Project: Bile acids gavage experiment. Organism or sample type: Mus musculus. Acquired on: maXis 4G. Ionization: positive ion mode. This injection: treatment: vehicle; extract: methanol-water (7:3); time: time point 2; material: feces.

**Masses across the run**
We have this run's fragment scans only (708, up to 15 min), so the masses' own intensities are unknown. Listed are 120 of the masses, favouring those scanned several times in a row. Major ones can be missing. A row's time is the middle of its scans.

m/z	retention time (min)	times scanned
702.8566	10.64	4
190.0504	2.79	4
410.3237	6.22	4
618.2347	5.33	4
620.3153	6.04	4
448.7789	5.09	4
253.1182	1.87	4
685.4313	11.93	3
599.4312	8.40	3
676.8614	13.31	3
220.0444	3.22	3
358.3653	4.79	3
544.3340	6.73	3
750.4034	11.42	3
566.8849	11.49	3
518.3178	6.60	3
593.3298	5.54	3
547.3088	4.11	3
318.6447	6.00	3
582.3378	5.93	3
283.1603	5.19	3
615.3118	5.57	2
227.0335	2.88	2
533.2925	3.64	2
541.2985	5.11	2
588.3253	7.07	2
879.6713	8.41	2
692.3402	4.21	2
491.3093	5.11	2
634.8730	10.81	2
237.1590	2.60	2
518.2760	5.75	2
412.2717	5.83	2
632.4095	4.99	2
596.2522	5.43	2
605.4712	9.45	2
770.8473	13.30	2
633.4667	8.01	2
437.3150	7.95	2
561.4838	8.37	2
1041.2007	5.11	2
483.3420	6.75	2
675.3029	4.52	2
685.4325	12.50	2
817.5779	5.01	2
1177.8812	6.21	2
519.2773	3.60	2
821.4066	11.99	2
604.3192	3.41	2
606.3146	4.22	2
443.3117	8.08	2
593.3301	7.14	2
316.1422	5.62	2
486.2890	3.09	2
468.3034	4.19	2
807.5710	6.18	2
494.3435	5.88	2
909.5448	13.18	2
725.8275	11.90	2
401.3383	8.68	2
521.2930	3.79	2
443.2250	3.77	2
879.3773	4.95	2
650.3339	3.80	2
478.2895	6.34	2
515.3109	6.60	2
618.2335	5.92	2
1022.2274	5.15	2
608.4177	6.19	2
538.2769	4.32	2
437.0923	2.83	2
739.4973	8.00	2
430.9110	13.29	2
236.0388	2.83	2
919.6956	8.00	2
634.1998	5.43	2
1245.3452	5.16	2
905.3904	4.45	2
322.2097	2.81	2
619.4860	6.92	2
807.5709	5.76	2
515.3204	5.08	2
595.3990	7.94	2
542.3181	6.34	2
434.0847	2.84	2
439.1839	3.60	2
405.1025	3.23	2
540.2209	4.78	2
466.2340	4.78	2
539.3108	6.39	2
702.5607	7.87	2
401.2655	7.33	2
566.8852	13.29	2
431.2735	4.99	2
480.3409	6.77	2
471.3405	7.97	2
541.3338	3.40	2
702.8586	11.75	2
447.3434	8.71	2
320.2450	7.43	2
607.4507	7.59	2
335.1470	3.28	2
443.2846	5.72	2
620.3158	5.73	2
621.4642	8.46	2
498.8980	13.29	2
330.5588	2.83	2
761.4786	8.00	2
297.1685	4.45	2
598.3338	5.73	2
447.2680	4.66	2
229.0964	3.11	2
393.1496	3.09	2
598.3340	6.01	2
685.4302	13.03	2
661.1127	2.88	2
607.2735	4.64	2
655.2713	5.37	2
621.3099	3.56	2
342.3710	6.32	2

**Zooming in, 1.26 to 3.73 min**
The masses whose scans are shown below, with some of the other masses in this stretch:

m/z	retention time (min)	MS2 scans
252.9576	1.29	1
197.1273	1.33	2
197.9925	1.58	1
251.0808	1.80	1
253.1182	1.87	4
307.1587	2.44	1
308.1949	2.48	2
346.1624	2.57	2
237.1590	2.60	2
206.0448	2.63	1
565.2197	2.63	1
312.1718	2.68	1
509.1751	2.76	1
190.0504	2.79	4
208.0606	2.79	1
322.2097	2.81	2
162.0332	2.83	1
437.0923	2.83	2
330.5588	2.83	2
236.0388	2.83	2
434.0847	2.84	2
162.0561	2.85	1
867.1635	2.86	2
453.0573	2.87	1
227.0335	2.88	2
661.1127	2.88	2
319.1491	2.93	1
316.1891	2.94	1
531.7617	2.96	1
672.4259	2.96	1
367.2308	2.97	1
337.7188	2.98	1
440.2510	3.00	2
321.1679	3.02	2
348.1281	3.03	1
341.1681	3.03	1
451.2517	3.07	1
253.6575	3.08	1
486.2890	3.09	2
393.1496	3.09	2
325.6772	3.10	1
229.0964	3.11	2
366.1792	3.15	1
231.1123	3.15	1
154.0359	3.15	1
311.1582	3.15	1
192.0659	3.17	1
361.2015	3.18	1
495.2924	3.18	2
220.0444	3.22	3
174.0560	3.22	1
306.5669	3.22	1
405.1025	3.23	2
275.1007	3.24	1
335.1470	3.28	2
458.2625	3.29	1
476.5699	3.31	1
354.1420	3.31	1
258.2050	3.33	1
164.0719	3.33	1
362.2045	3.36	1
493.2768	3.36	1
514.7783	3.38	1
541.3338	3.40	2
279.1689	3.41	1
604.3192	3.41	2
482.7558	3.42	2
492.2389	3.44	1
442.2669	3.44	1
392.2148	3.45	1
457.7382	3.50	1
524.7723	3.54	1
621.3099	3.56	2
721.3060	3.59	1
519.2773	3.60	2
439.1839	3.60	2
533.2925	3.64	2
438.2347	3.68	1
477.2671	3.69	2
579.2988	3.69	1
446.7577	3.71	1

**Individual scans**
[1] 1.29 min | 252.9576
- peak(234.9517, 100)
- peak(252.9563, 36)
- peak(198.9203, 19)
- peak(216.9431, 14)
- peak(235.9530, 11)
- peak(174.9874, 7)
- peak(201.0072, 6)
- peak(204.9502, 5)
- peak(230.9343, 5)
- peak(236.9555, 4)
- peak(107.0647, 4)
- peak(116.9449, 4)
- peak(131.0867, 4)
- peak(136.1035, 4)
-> Likely inorganic or metal-containing ion. A better scan would help confirm this. Estimated probability 0.75.

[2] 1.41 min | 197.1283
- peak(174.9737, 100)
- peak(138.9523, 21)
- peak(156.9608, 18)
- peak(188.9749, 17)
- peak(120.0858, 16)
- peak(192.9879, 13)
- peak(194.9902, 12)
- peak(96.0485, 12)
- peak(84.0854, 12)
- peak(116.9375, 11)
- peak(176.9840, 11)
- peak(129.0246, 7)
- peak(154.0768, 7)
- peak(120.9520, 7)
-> Best ion formula, uncertain: C10H17N2O2+. The call may need more than this one scan. Much of the strong signal is not assigned to this ion.

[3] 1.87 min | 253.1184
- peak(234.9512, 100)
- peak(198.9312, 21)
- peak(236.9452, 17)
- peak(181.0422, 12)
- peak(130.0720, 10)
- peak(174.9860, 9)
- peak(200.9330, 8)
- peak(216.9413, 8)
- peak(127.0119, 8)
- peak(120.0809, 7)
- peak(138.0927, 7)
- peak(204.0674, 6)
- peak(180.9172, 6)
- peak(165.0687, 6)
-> Best ion formula, uncertain: C12H17N2O4+. A better scan would help confirm this. Much of the strong signal is not assigned to this ion.

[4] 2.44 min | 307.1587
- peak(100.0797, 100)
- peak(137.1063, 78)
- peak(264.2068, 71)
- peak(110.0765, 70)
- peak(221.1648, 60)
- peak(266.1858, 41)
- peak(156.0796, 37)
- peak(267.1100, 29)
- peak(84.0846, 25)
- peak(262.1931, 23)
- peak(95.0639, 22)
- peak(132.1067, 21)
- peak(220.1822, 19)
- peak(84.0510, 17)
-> No confident match or formula.

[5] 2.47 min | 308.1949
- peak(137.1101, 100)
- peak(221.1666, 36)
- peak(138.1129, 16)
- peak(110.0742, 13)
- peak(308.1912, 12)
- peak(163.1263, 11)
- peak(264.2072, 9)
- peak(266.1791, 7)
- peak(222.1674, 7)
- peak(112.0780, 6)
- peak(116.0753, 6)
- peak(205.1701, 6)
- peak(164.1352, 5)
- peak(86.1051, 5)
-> Best ion formula, uncertain: C16H26N3O3+. A better scan would help confirm this. Much of the strong signal is not assigned to this ion.

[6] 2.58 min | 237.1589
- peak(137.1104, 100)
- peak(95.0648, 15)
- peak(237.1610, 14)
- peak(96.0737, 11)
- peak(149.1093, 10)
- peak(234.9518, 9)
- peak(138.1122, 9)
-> Best ion formula, uncertain: C13H21N2O2+. Much of the strong signal is not assigned to this ion.

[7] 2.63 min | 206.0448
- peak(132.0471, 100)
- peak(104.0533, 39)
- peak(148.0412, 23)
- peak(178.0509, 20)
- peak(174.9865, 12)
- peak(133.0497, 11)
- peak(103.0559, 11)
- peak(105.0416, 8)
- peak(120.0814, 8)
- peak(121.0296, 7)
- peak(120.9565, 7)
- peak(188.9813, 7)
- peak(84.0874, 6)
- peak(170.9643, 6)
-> Ion formula C10H8NO4+; adduct and structure open. A better scan would help confirm this. Much of the strong signal is not assigned to this ion.

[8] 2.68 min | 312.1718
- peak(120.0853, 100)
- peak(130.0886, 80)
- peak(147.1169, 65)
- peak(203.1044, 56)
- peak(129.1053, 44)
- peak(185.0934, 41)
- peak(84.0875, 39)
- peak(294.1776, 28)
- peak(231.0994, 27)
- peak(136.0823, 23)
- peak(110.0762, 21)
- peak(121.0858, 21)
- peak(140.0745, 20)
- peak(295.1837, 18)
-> Small ions: 147.1169 C11H15+.

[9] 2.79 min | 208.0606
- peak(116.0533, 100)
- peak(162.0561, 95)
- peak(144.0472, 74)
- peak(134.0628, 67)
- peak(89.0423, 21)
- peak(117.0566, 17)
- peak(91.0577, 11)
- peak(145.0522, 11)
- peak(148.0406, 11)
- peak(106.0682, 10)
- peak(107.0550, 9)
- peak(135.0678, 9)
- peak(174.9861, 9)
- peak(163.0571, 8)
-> Best ion formula, uncertain: C10H10NO4+. Another ion of the same compound would help confirm this. Much of the strong signal is not assigned to this ion.

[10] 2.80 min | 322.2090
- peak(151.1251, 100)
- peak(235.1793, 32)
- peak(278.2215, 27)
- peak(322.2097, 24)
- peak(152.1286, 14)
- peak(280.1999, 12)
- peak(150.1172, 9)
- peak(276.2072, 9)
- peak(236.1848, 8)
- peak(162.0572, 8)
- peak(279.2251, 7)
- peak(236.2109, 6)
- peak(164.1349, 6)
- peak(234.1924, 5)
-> Mass differences fit C2H2O to 280.1999, CO2 to 278.2215.

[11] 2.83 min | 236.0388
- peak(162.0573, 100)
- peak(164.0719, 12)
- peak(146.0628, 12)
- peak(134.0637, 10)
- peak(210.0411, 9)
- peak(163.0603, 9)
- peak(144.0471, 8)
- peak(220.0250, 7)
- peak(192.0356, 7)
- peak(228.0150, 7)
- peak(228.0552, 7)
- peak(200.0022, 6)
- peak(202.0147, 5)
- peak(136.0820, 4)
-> Ranked ion formulas (unconfirmed): C8H14NO3S2+, score 0.12.

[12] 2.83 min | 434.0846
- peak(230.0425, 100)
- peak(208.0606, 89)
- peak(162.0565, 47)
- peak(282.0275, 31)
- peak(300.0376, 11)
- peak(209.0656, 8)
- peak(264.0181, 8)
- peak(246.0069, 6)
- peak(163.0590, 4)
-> Ranked ion formulas (unconfirmed): C15H20N3O10S+, score 0.29.

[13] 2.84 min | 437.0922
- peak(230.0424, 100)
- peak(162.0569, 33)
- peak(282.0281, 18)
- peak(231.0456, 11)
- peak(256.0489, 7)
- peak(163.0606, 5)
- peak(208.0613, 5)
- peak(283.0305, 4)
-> Best ion formula, uncertain: C20H18N2NaO8+. Estimated probability 0.87.

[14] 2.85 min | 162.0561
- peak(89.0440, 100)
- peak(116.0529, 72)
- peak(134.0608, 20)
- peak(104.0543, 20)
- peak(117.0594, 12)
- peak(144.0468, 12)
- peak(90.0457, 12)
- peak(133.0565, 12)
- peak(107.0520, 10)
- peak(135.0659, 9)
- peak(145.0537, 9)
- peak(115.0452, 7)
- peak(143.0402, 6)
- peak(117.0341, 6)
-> Best ion formula, uncertain: C6H12NO2S+. The call may need more than this one scan.

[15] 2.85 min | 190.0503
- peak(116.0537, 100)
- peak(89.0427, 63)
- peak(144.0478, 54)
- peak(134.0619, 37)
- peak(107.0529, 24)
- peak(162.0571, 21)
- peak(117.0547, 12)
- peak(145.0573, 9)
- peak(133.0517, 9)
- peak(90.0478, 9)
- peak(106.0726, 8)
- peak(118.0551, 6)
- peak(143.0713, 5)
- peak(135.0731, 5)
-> Best ion formula, uncertain: C10H8NO3+. Another ion of the same compound would help confirm this. Much of the strong signal is not assigned to this ion.

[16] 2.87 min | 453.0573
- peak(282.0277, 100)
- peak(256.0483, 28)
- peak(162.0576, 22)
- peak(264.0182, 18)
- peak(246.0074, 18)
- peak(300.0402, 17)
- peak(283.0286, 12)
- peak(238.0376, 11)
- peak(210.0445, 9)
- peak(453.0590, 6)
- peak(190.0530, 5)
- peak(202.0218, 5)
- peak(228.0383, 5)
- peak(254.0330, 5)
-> Ranked ion formulas (unconfirmed): C18H17N2O10S+, score 0.26.

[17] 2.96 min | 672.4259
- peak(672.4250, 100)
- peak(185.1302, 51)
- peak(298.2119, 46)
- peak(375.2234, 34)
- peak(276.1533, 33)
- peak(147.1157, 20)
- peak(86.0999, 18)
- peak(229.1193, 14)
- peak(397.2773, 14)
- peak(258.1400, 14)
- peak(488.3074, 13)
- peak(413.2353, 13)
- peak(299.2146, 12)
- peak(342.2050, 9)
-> Best ion formula, uncertain: C31H58N7O9+. Estimated probability 0.53.

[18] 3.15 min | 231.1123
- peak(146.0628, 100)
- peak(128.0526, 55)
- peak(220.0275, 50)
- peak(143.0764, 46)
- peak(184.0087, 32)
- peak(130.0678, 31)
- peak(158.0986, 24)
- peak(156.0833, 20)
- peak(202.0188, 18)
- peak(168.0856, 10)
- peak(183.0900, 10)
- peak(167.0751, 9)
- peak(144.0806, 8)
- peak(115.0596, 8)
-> Likely formula C13H14N2O2 ([M+H]+, ion C13H15N2O2+). Much of the strong signal is not assigned to this ion.

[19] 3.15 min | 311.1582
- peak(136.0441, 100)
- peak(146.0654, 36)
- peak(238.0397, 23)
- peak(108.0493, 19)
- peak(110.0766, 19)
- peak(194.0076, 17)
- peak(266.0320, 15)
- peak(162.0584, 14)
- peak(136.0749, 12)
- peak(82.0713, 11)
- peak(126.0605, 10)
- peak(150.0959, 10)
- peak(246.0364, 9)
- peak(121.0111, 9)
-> Unassigned.

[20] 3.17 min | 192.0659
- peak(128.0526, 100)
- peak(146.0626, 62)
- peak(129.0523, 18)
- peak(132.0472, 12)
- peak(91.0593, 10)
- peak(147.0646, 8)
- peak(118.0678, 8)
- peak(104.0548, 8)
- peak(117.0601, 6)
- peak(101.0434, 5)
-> Tentatively N-acetyl-dl-methionine, CSCCC(NC(C)=O)C(=O)O (C7H13NO3S, [M+H]+). Estimated probability 0.51. Class: Carboxylic acids and derivatives.
Ranked candidates for C7H13NO3S [M+H]+: 0.51 N-acetyl-dl-methionine, CSCCC(NC(C)=O)C(=O)O; 0.05 CC(=O)CNC(CCS)C(=O)O; 0.44 other

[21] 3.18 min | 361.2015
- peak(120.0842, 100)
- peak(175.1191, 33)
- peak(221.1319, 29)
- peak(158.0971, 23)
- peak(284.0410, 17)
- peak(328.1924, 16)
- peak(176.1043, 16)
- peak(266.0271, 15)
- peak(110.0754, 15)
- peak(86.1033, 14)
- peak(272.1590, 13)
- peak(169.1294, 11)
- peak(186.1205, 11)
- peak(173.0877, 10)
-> Small ions: 158.0971 C11H12N+.

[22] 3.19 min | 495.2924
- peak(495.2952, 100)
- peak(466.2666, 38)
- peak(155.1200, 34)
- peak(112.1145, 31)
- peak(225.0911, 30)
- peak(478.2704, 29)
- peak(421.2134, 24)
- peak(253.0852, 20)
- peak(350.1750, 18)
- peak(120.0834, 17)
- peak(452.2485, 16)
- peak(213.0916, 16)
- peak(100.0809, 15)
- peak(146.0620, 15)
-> Ion formula C28H39N4O4+; adduct and structure open. A better scan would help confirm this.

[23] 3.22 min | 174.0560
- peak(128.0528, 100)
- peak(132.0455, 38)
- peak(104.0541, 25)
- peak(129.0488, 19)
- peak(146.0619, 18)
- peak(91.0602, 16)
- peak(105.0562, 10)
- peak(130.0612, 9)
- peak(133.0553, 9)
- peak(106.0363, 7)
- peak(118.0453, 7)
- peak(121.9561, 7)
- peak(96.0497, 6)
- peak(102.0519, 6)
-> Comes out with scan 20, and together they fit one molecule, C7H13NO3S, as [M+H]+ there and [M+H-H2O]+ here. Without that clue: Mass differences fit CO to 146.0619, C2H2O to 132.0455, CH2O2 to 128.0528.

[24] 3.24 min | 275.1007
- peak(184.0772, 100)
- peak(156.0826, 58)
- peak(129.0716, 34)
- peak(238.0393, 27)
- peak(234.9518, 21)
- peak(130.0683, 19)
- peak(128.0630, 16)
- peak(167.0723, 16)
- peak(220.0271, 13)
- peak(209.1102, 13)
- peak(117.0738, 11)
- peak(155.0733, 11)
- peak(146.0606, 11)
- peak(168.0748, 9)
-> Mass differences fit C5H7NO3 to 146.0606.

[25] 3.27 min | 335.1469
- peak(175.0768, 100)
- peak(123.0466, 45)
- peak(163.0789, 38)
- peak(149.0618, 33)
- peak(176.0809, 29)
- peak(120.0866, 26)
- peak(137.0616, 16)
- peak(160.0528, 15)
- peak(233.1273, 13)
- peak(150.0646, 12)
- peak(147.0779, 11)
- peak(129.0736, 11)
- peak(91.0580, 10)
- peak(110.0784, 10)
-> Likely formula C18H22O6 ([M+H]+, ion C18H23O6+). Much of the strong signal is not assigned to this ion.

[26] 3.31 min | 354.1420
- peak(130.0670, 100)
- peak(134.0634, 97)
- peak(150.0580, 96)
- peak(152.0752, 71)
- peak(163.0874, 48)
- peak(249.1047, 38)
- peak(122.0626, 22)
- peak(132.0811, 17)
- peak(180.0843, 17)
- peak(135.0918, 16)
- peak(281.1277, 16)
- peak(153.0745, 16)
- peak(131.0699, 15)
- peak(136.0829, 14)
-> Best ion formula, uncertain: C19H20N3O4+. A better scan would help confirm this. Much of the strong signal is not assigned to this ion.

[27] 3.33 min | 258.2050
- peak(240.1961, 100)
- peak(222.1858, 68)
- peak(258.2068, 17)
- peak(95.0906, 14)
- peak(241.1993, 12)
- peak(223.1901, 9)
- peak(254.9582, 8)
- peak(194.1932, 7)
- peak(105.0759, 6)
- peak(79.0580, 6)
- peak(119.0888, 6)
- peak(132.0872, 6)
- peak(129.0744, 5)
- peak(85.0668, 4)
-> Likely formula C14H27NO3 ([M+H]+, ion C14H28NO3+). Estimated probability 0.89.
Ranked candidates for C14H27NO3 [M+H]+: 0.12 CC1NC(CCCCCCCC(=O)O)CCC1O; 0.88 other

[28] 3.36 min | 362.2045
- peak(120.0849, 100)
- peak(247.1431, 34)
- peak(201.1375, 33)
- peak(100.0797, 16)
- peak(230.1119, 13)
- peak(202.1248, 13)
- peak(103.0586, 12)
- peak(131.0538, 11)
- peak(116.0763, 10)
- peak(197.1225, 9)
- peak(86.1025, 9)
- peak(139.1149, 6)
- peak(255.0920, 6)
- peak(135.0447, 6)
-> Best ion formula, uncertain: C19H28N3O4+. A better scan would help confirm this. Much of the strong signal is not assigned to this ion.

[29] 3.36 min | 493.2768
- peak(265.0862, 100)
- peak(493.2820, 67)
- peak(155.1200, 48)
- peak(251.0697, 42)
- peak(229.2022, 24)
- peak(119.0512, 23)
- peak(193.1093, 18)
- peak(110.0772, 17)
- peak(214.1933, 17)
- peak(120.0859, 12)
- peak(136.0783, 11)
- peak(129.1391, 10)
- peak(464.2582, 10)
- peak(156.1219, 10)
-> Likely formula C28H36N4O4 ([M+H]+, ion C28H37N4O4+). Estimated probability 0.88.
Ranked candidates for C28H36N4O4 [M+H]+: 0.27 O=C1C2c3cc(ccc3OC2c2ccc(O)cc2)C2CC(O)=NCCCN1CCCCNCCCN2; 0.15 O=C1CC2NCCCNCCCCN(CCCN1)C(=O)C=Cc1ccc(O)c(c1)Oc1ccc2cc1; 0.14 O=C1CC2NCCCNCCCCN(CCCN1)C(=O)C1c3c(cccc32)OC1c1ccc(O)cc1; 0.44 other

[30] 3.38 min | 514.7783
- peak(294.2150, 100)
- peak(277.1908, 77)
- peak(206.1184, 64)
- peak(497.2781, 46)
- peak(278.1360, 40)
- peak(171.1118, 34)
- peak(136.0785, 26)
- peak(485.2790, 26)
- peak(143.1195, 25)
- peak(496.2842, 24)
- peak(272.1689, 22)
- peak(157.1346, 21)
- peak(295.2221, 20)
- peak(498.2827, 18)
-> Small ions: 157.1346 C8H17N2O+.

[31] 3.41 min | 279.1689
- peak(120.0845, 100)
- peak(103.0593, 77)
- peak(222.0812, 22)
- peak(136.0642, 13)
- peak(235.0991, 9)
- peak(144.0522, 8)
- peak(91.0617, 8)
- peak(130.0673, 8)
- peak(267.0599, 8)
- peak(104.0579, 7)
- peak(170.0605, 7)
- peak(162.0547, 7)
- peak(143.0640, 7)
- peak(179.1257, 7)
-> Ion formula C15H23N2O3+; adduct and structure open. Much of the strong signal is not assigned to this ion.

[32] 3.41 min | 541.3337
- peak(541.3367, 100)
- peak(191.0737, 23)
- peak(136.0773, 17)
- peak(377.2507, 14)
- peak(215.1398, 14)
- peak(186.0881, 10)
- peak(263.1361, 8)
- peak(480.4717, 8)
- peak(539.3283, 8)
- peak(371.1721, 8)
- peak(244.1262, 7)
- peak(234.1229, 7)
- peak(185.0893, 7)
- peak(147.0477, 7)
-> Best ion formula, uncertain: C30H45N4O5+. A better scan would help confirm this. Estimated probability 0.70.

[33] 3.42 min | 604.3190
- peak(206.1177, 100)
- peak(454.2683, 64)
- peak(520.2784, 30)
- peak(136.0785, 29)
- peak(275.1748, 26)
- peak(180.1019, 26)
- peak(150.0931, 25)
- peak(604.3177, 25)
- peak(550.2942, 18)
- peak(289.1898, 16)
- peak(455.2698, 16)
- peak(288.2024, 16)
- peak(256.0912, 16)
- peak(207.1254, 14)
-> Mass differences fit 3 H2O to 550.2942.

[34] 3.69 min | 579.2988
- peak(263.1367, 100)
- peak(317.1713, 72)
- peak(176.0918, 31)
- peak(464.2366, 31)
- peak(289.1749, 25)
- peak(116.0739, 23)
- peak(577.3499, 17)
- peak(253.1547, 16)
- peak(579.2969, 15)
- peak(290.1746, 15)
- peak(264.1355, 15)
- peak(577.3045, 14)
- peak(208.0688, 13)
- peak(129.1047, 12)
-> Unknown.

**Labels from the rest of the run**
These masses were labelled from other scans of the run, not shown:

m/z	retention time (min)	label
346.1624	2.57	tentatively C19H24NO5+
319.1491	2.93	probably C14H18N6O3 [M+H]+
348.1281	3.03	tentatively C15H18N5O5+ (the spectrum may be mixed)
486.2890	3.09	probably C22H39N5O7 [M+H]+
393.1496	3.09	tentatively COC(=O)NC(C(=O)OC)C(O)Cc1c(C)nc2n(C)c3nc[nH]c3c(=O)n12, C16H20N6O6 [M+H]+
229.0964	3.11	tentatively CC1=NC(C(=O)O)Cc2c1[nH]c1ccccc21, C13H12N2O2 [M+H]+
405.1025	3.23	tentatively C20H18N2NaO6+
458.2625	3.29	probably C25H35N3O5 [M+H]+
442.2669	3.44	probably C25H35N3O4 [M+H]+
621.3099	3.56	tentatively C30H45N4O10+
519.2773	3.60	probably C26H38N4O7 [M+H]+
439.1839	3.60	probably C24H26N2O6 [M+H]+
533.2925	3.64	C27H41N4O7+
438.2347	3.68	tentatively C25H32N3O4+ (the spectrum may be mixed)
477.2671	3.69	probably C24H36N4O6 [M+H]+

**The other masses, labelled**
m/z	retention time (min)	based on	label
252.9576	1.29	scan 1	probably an inorganic or metal-containing ion
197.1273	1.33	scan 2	tentatively C10H17N2O2+ (the spectrum may be mixed)
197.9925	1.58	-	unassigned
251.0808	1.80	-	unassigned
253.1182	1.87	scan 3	tentatively C12H17N2O4+ (the spectrum may be mixed)
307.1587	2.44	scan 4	unassigned
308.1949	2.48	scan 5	tentatively C16H26N3O3+ (the spectrum may be mixed)
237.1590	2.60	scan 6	tentatively C13H21N2O2+ (the spectrum may be mixed)
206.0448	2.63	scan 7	probably C10H8NO4+ (the spectrum may be mixed)
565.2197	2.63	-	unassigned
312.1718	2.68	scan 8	unassigned
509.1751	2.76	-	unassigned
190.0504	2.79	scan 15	tentatively C10H8NO3+ (the spectrum may be mixed)
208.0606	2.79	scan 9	tentatively C10H10NO4+ (the spectrum may be mixed)
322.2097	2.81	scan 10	unassigned
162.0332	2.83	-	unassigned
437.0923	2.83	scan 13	tentatively C20H18N2NaO8+
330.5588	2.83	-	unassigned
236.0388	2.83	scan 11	unassigned
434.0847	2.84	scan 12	unassigned
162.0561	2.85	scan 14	tentatively C6H12NO2S+
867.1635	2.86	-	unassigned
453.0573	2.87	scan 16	unassigned
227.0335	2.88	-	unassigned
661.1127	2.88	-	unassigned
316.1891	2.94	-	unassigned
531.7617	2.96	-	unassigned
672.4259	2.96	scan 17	tentatively C31H58N7O9+
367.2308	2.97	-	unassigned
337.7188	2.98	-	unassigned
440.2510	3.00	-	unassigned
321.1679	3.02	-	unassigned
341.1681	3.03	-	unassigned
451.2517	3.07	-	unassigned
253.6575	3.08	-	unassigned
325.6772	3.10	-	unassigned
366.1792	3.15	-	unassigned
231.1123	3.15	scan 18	probably C13H14N2O2 [M+H]+ (the spectrum may be mixed)
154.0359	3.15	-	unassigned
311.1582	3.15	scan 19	unassigned
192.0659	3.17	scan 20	tentatively N-acetyl-dl-methionine, C7H13NO3S [M+H]+
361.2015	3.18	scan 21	unassigned
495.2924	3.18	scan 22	probably C28H39N4O4+
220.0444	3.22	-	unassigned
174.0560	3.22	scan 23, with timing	probably [M+H-H2O]+ of the molecule that gives 192.0659 (tentatively N-acetyl-dl-methionine)
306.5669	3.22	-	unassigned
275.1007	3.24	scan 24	unassigned
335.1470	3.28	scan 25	probably C18H22O6 [M+H]+ (the spectrum may be mixed)
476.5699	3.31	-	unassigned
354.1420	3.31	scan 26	tentatively C19H20N3O4+ (the spectrum may be mixed)
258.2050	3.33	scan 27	probably C14H27NO3 [M+H]+
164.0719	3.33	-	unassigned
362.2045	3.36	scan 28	tentatively C19H28N3O4+ (the spectrum may be mixed)
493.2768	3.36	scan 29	probably C28H36N4O4 [M+H]+
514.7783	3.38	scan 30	unassigned
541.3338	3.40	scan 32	tentatively C30H45N4O5+
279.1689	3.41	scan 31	probably C15H23N2O3+ (the spectrum may be mixed)
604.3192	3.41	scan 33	unassigned
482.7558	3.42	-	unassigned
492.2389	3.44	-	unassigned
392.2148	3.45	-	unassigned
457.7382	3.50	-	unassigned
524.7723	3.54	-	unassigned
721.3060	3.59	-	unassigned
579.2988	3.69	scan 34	unassigned
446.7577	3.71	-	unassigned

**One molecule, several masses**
- At 3.17 min, 2 masses probably come from one molecule, tentatively N-acetyl-dl-methionine (C7H13NO3S): 192.0659 [M+H]+ and 174.0560 [M+H-H2O]+.